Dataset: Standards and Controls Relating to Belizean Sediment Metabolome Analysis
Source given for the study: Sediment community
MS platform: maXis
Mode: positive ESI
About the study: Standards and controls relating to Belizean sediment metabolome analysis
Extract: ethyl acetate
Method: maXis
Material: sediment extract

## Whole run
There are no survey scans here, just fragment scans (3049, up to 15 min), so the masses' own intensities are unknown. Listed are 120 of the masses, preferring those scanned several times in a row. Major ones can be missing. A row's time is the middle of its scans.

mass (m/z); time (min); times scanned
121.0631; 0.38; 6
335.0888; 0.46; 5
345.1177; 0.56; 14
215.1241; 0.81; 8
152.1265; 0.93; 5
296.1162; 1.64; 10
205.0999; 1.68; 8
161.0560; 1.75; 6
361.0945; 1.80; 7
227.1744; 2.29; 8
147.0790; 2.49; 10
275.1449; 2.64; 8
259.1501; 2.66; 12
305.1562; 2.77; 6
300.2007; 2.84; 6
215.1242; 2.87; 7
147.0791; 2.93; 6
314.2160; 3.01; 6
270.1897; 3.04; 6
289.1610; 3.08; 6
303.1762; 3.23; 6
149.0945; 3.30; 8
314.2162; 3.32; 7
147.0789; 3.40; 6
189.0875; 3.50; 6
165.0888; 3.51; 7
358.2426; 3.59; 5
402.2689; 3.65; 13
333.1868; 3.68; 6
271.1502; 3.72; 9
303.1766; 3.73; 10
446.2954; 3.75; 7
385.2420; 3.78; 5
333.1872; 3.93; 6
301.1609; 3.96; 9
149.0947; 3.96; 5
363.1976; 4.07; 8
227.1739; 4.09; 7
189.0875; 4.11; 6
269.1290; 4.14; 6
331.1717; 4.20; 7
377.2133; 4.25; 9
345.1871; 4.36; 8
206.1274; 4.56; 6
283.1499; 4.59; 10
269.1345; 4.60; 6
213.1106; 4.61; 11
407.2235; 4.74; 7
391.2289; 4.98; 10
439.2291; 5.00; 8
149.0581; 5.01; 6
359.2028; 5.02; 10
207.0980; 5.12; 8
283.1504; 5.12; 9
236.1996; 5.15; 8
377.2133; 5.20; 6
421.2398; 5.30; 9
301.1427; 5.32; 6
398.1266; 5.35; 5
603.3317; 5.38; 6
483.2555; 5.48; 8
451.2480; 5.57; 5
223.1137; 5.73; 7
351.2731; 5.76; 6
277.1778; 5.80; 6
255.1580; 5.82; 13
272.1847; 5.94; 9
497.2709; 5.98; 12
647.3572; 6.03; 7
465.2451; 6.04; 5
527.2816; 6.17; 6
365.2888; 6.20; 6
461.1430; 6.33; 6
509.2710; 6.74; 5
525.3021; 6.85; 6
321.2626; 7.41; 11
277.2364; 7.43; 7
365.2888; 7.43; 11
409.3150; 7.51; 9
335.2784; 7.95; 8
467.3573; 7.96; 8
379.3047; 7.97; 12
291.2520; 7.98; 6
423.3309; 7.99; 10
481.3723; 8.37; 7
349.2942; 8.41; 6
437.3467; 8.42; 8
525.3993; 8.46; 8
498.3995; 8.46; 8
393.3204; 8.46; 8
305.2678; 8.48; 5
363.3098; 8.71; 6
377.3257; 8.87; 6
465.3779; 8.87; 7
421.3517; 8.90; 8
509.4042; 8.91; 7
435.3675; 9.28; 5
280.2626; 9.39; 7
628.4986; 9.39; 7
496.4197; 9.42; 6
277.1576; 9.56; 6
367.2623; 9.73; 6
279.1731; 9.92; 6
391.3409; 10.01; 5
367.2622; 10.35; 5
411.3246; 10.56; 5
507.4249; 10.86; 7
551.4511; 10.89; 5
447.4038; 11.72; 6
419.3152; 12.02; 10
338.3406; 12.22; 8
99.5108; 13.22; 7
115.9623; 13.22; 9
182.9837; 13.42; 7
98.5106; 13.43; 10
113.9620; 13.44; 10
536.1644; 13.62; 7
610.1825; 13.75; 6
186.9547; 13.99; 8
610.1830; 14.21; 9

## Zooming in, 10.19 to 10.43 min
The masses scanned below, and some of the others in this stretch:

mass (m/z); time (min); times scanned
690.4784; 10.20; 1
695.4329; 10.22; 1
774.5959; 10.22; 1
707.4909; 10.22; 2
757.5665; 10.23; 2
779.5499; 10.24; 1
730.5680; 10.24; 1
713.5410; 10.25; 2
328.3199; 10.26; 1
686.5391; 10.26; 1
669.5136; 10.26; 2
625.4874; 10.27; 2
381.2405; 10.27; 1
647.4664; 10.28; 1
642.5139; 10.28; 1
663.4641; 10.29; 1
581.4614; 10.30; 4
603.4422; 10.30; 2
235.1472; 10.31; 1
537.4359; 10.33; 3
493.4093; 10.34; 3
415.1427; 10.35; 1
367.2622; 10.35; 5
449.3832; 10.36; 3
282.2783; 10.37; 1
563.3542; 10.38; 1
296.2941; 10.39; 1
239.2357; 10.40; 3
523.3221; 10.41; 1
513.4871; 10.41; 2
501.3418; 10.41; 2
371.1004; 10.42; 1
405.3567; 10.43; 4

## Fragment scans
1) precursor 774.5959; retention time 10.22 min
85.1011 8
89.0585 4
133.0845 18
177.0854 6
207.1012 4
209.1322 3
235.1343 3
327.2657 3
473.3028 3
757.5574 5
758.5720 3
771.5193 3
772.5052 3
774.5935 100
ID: Fragments with one fitting formula: 89.0585 C4H9O2+, 85.1011 C6H13+. Possible markers: 89.0585 (polyethylene glycol unit).

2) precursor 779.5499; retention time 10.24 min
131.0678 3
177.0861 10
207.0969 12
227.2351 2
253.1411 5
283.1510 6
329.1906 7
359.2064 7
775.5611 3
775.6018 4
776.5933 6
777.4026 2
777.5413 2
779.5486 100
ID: No annotation.

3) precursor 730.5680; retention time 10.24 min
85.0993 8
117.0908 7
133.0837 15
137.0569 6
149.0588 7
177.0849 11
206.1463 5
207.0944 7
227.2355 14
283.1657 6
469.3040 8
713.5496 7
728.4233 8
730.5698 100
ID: Fragments with one fitting formula: 117.0908 C6H13O2+.

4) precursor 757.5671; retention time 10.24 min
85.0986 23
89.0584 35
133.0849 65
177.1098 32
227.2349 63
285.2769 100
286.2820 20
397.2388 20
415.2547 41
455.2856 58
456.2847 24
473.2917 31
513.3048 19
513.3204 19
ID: Fragments with one fitting formula: 133.0849 C6H13O3+, 89.0584 C4H9O2+. Possible markers: 133.0849 (polyethylene glycol unit), 89.0584 (polyethylene glycol unit). Ranked ion formulas (unconfirmed): C40H77N4O9+, score 0.11.

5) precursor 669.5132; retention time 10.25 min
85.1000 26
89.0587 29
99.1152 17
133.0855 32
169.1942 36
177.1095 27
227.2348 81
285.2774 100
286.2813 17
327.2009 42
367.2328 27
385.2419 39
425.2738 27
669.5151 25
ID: Fragments with one fitting formula: 169.1942 C12H25+, 133.0855 C6H13O3+, 89.0587 C4H9O2+, 85.1000 C6H13+. Possible markers: 133.0855 (polyethylene glycol unit), 89.0587 (polyethylene glycol unit).

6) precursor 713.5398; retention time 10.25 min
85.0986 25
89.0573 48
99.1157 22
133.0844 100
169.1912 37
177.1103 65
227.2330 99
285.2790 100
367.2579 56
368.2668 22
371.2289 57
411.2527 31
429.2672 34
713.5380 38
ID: Fragments with one fitting formula: 99.1157 C7H15+.

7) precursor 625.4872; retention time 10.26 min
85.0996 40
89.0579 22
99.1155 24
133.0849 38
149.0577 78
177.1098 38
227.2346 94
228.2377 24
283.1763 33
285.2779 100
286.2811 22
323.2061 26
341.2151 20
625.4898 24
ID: Fragment formulas: 285.2779 C18H37O2+, 227.2346 C15H31O+. [M+H]+ of C33H68O10; a weak lead is CCCCCCCCCCCCOCC(C)OCC(C)OCC(C)OCCOCCOCCOCCOCCOCCO or something close to it. Estimated probability 0.51. Likely class: Organooxygen compounds.
Possible structures for C33H68O10 [M+H]+ (probability): CCCCCCCCCCCCOCC(C)OCC(C)OCC(C)OCCOCCOCCOCCOCCOCCO (37%); none of these (63%)

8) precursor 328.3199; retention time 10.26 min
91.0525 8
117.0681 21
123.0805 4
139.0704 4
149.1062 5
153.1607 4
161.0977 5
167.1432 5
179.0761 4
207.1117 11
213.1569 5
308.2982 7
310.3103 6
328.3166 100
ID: No annotation.

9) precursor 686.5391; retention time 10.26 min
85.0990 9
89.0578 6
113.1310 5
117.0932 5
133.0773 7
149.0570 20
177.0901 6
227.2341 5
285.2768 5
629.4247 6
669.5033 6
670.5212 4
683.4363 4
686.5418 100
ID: Fragments with one fitting formula: 113.1310 C8H17+.

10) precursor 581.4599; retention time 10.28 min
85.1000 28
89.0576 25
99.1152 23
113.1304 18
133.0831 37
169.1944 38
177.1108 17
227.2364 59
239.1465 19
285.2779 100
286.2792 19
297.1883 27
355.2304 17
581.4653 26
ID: Assigned ions: 297.1883 C13H29O7+, 285.2779 C18H37O2+, 169.1944 C12H25+, 85.1000 C6H13+. [M+H]+ of C31H64O9; a weak lead is CCCCCCCCCCCCOCC(C)OCC(C)OCC(C)OCCOCCOCCOCCOCCO or something close to it. Estimated probability 0.52. Likely class: Organooxygen compounds.
Possible structures for C31H64O9 [M+H]+ (probability): CCCCCCCCCCCCOCC(C)OCC(C)OCC(C)OCCOCCOCCOCCOCCO (37%); none of these (63%)

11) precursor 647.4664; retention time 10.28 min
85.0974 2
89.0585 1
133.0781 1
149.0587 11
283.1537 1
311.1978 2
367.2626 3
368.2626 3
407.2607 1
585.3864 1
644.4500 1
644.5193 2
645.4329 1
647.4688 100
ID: [M+Na]+ of C33H68O10; a weak lead is CCCCCCCCCCCCOCC(C)OCC(C)OCC(C)OCCOCCOCCOCCOCCOCCO or something close to it. Estimated probability 0.51. Likely class: Organooxygen compounds. Another ion of the same compound would help confirm this.

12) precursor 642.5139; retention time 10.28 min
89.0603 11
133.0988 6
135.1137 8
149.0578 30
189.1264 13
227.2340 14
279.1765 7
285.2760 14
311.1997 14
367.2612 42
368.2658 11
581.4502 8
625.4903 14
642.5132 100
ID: Elutes with scan 7, and together they fit one molecule, C33H68O10, as [M+H]+ there and [M+NH4]+ here. So this ion is probably C33H72NO10+.

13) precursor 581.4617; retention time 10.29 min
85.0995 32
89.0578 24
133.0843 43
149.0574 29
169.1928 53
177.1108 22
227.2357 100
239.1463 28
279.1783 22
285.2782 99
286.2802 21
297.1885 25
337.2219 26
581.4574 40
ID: [M+H]+ of C31H64O9; a weak lead is CCCCCCCCCCCCOCC(C)OCC(C)OCC(C)OCCOCCOCCOCCOCCO or something close to it.

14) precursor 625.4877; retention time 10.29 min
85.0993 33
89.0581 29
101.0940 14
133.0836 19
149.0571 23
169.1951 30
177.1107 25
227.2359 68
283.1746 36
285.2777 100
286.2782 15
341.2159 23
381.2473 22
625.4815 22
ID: Assigned ions: 381.2473 C18H37O8+, 341.2159 C15H33O8+, 285.2777 C18H37O2+, 227.2359 C15H31O+, 177.1107 C8H17O4+, 89.0581 C4H9O2+. [M+H]+ of C33H68O10; a weak lead is CCCCCCCCCCCCOCC(C)OCC(C)OCC(C)OCCOCCOCCOCCOCCOCCO or something close to it. Estimated probability 0.51. Likely class: Organooxygen compounds.
Possible structures for C33H68O10 [M+H]+ (probability): CCCCCCCCCCCCOCC(C)OCC(C)OCC(C)OCCOCCOCCOCCOCCOCCO (37%); none of these (63%)

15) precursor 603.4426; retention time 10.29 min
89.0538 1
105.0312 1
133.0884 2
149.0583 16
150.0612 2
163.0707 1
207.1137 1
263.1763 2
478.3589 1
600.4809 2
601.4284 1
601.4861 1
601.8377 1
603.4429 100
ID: Comes out with scan 10, and the two masses fit one molecule, C31H64O9, as [M+H]+ there and [M+Na]+ here. [M+Na]+ of C31H64O9; a weak lead is CCCCCCCCCCCCOCC(C)OCC(C)OCC(C)OCCOCCOCCOCCOCCO or something close to it. Estimated probability 0.51. Likely class: Organooxygen compounds. Another ion of the same compound would help confirm this.

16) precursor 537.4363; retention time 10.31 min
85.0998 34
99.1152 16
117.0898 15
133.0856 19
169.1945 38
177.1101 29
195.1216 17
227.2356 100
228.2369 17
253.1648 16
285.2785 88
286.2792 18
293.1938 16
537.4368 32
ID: Fragments with one fitting formula: 169.1945 C12H25+, 133.0856 C6H13O3+. Possible markers: 133.0856 (polyethylene glycol unit).

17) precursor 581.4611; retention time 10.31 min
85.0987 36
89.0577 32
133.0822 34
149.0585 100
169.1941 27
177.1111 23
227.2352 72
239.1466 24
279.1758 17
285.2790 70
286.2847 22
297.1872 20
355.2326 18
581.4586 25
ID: Fragments with one fitting formula: 169.1941 C12H25+.

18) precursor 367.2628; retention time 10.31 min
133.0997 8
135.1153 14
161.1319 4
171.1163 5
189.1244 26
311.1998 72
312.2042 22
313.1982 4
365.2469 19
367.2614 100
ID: Mass differences fit C4H8 to 311.1998. Ion formula probably C25H35O2+. This scan alone may not settle the call.

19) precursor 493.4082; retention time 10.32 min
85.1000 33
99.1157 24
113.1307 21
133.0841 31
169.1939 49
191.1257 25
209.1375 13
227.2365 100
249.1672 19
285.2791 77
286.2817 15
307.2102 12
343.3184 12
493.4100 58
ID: Fragments with one fitting formula: 169.1939 C12H25+, 99.1157 C7H15+, 85.1000 C6H13+.

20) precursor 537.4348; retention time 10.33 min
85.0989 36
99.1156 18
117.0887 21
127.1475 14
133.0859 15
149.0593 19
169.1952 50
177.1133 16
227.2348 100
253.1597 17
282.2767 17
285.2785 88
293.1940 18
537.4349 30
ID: Fragments with one fitting formula: 127.1475 C9H19+, 99.1156 C7H15+.

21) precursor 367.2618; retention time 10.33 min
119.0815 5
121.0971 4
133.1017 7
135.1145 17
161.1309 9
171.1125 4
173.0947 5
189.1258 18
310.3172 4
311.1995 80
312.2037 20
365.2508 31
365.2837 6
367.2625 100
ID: Ion formula probably C25H35O2+. This scan alone may not settle the call. Estimated probability 0.86.

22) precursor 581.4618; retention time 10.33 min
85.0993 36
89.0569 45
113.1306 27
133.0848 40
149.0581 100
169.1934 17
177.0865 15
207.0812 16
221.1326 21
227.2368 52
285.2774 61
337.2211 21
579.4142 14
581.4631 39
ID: Assigned ions: 285.2774 C18H37O2+, 149.0581 C9H9O2+. Ion formula probably C31H65O9+.

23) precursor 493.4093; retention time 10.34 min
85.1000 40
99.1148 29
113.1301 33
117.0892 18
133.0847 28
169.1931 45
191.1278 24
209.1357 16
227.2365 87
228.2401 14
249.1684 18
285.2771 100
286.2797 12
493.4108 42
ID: Assigned product ions: 285.2771 C18H37O2+, 249.1684 C12H25O5+, 169.1931 C12H25+, 85.1000 C6H13+. [M+H]+ of C27H56O7; a weak lead is CCCCCCCCCCCCOCC(C)OCC(C)OCC(C)OCCOCCOCCO or something close to it.

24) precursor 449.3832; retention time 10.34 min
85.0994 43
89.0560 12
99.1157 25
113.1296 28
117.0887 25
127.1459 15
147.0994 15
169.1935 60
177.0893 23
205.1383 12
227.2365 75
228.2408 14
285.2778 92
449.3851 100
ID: Fragments with one fitting formula: 169.1935 C12H25+, 99.1157 C7H15+.

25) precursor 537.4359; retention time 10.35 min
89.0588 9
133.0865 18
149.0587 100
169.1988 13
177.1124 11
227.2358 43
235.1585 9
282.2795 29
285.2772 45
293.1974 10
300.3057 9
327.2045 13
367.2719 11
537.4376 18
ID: Fragments with one fitting formula: 89.0588 C4H9O2+.

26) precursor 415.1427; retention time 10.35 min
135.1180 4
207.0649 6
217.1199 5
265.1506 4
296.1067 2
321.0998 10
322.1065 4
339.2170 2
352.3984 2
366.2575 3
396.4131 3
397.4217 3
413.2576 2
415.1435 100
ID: Ranked ion formulas (unconfirmed): C20H23N4O4S+, score 0.17.

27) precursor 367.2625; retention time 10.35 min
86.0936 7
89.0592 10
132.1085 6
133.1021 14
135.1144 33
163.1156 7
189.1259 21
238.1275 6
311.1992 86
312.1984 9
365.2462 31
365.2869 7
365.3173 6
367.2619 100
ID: Mass differences fit C4H8 to 311.1992. Ion formula probably C25H35O2+. Estimated probability 0.88.

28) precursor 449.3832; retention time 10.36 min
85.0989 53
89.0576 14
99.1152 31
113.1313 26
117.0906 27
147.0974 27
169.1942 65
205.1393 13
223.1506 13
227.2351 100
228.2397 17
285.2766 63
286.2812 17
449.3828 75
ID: Ranked ion formulas (unconfirmed): C25H53O6+, score 0.50. If right, neutral C25H52O6, [M+H]+. Assuming C25H53O6+: fragments: 227.2351 C15H31O+, 169.1942 C12H25+.

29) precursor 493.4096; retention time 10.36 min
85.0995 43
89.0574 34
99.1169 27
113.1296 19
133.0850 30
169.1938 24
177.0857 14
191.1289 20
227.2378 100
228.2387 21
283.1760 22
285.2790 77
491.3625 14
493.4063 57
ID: Assigned product ions: 169.1938 C12H25+, 99.1169 C7H15+. The ion is C27H57O7+.

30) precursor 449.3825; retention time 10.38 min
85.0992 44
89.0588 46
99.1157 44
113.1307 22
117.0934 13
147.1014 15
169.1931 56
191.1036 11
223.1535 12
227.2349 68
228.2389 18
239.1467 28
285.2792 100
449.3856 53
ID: Fragments with one fitting formula: 169.1931 C12H25+, 99.1157 C7H15+, 89.0588 C4H9O2+. Possible markers: 89.0588 (polyethylene glycol unit).

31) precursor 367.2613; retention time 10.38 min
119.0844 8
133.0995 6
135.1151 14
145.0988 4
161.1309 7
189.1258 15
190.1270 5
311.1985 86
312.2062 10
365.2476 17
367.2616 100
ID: Mass differences fit C4H8 to 311.1985. Ion formula probably C25H35O2+. This scan alone may not settle the call. Estimated probability 0.86.

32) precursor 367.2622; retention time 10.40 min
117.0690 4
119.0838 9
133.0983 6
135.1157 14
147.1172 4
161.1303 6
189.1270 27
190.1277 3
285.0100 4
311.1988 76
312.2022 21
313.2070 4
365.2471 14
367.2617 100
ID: Mass differences fit C4H8 to 311.1988. Ion formula probably C25H35O2+. This scan alone may not settle the call. Estimated probability 0.86.

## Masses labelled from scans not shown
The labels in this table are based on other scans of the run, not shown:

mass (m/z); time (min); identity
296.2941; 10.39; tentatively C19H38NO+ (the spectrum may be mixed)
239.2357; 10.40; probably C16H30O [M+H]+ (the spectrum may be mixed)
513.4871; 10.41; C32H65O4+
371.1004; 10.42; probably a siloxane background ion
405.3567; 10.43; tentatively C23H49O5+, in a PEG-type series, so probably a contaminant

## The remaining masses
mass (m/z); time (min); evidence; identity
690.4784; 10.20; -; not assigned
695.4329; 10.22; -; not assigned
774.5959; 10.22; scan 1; not assigned
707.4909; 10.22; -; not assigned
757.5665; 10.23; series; probably a PEG-type polymer or detergent, in a series 44.026 Da apart in neutral mass
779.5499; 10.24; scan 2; not assigned
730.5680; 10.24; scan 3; not assigned
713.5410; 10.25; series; probably a PEG-type polymer or detergent, in a series 44.026 Da apart in neutral mass
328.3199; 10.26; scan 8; not assigned
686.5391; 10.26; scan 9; not assigned
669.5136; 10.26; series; probably a PEG-type polymer or detergent, in a series 44.026 Da apart in neutral mass
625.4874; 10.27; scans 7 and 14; tentatively CCCCCCCCCCCCOCC(C)OCC(C)OCC(C)OCCOCCOCCOCCOCCOCCO or an isomer, C33H68O10 [M+H]+, usually a lab contaminant
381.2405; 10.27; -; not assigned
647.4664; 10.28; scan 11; tentatively CCCCCCCCCCCCOCC(C)OCC(C)OCC(C)OCCOCCOCCOCCOCCOCCO or an isomer, C33H68O10 [M+Na]+, usually a lab contaminant
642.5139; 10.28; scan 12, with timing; probably [M+NH4]+ of the molecule that gives 625.4874 (C33H68O10), usually a lab contaminant
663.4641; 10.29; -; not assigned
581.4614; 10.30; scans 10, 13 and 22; tentatively CCCCCCCCCCCCOCC(C)OCC(C)OCC(C)OCCOCCOCCOCCOCCO or an isomer, C31H64O9 [M+H]+, usually a lab contaminant
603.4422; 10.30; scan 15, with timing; probably [M+Na]+ of the molecule that gives 581.4614 (C31H64O9), usually a lab contaminant
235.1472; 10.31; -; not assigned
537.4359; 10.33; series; probably a PEG-type polymer or detergent, in a series 44.026 Da apart in neutral mass
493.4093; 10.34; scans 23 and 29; tentatively CCCCCCCCCCCCOCC(C)OCC(C)OCC(C)OCCOCCOCCO or an isomer, C27H56O7 [M+H]+, usually a lab contaminant
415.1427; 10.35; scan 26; not assigned
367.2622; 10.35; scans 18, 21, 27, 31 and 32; tentatively C25H35O2+
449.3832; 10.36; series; probably a PEG-type polymer or detergent, in a series 44.026 Da apart in neutral mass
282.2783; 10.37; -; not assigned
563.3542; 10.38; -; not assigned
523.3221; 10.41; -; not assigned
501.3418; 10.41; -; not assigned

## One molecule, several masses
- At 10.27 min, 2 masses probably come from one molecule, tentatively CCCCCCCCCCCCOCC(C)OCC(C)OCC(C)OCCOCCOCCOCCOCCOCCO or an isomer (C33H68O10), usually a lab contaminant: 625.4874 [M+H]+ and 642.5139 [M+NH4]+.
- At 10.30 min, 2 masses probably come from one molecule, tentatively CCCCCCCCCCCCOCC(C)OCC(C)OCC(C)OCCOCCOCCOCCOCCO or an isomer (C31H64O9), usually a lab contaminant: 581.4614 [M+H]+ and 603.4422 [M+Na]+.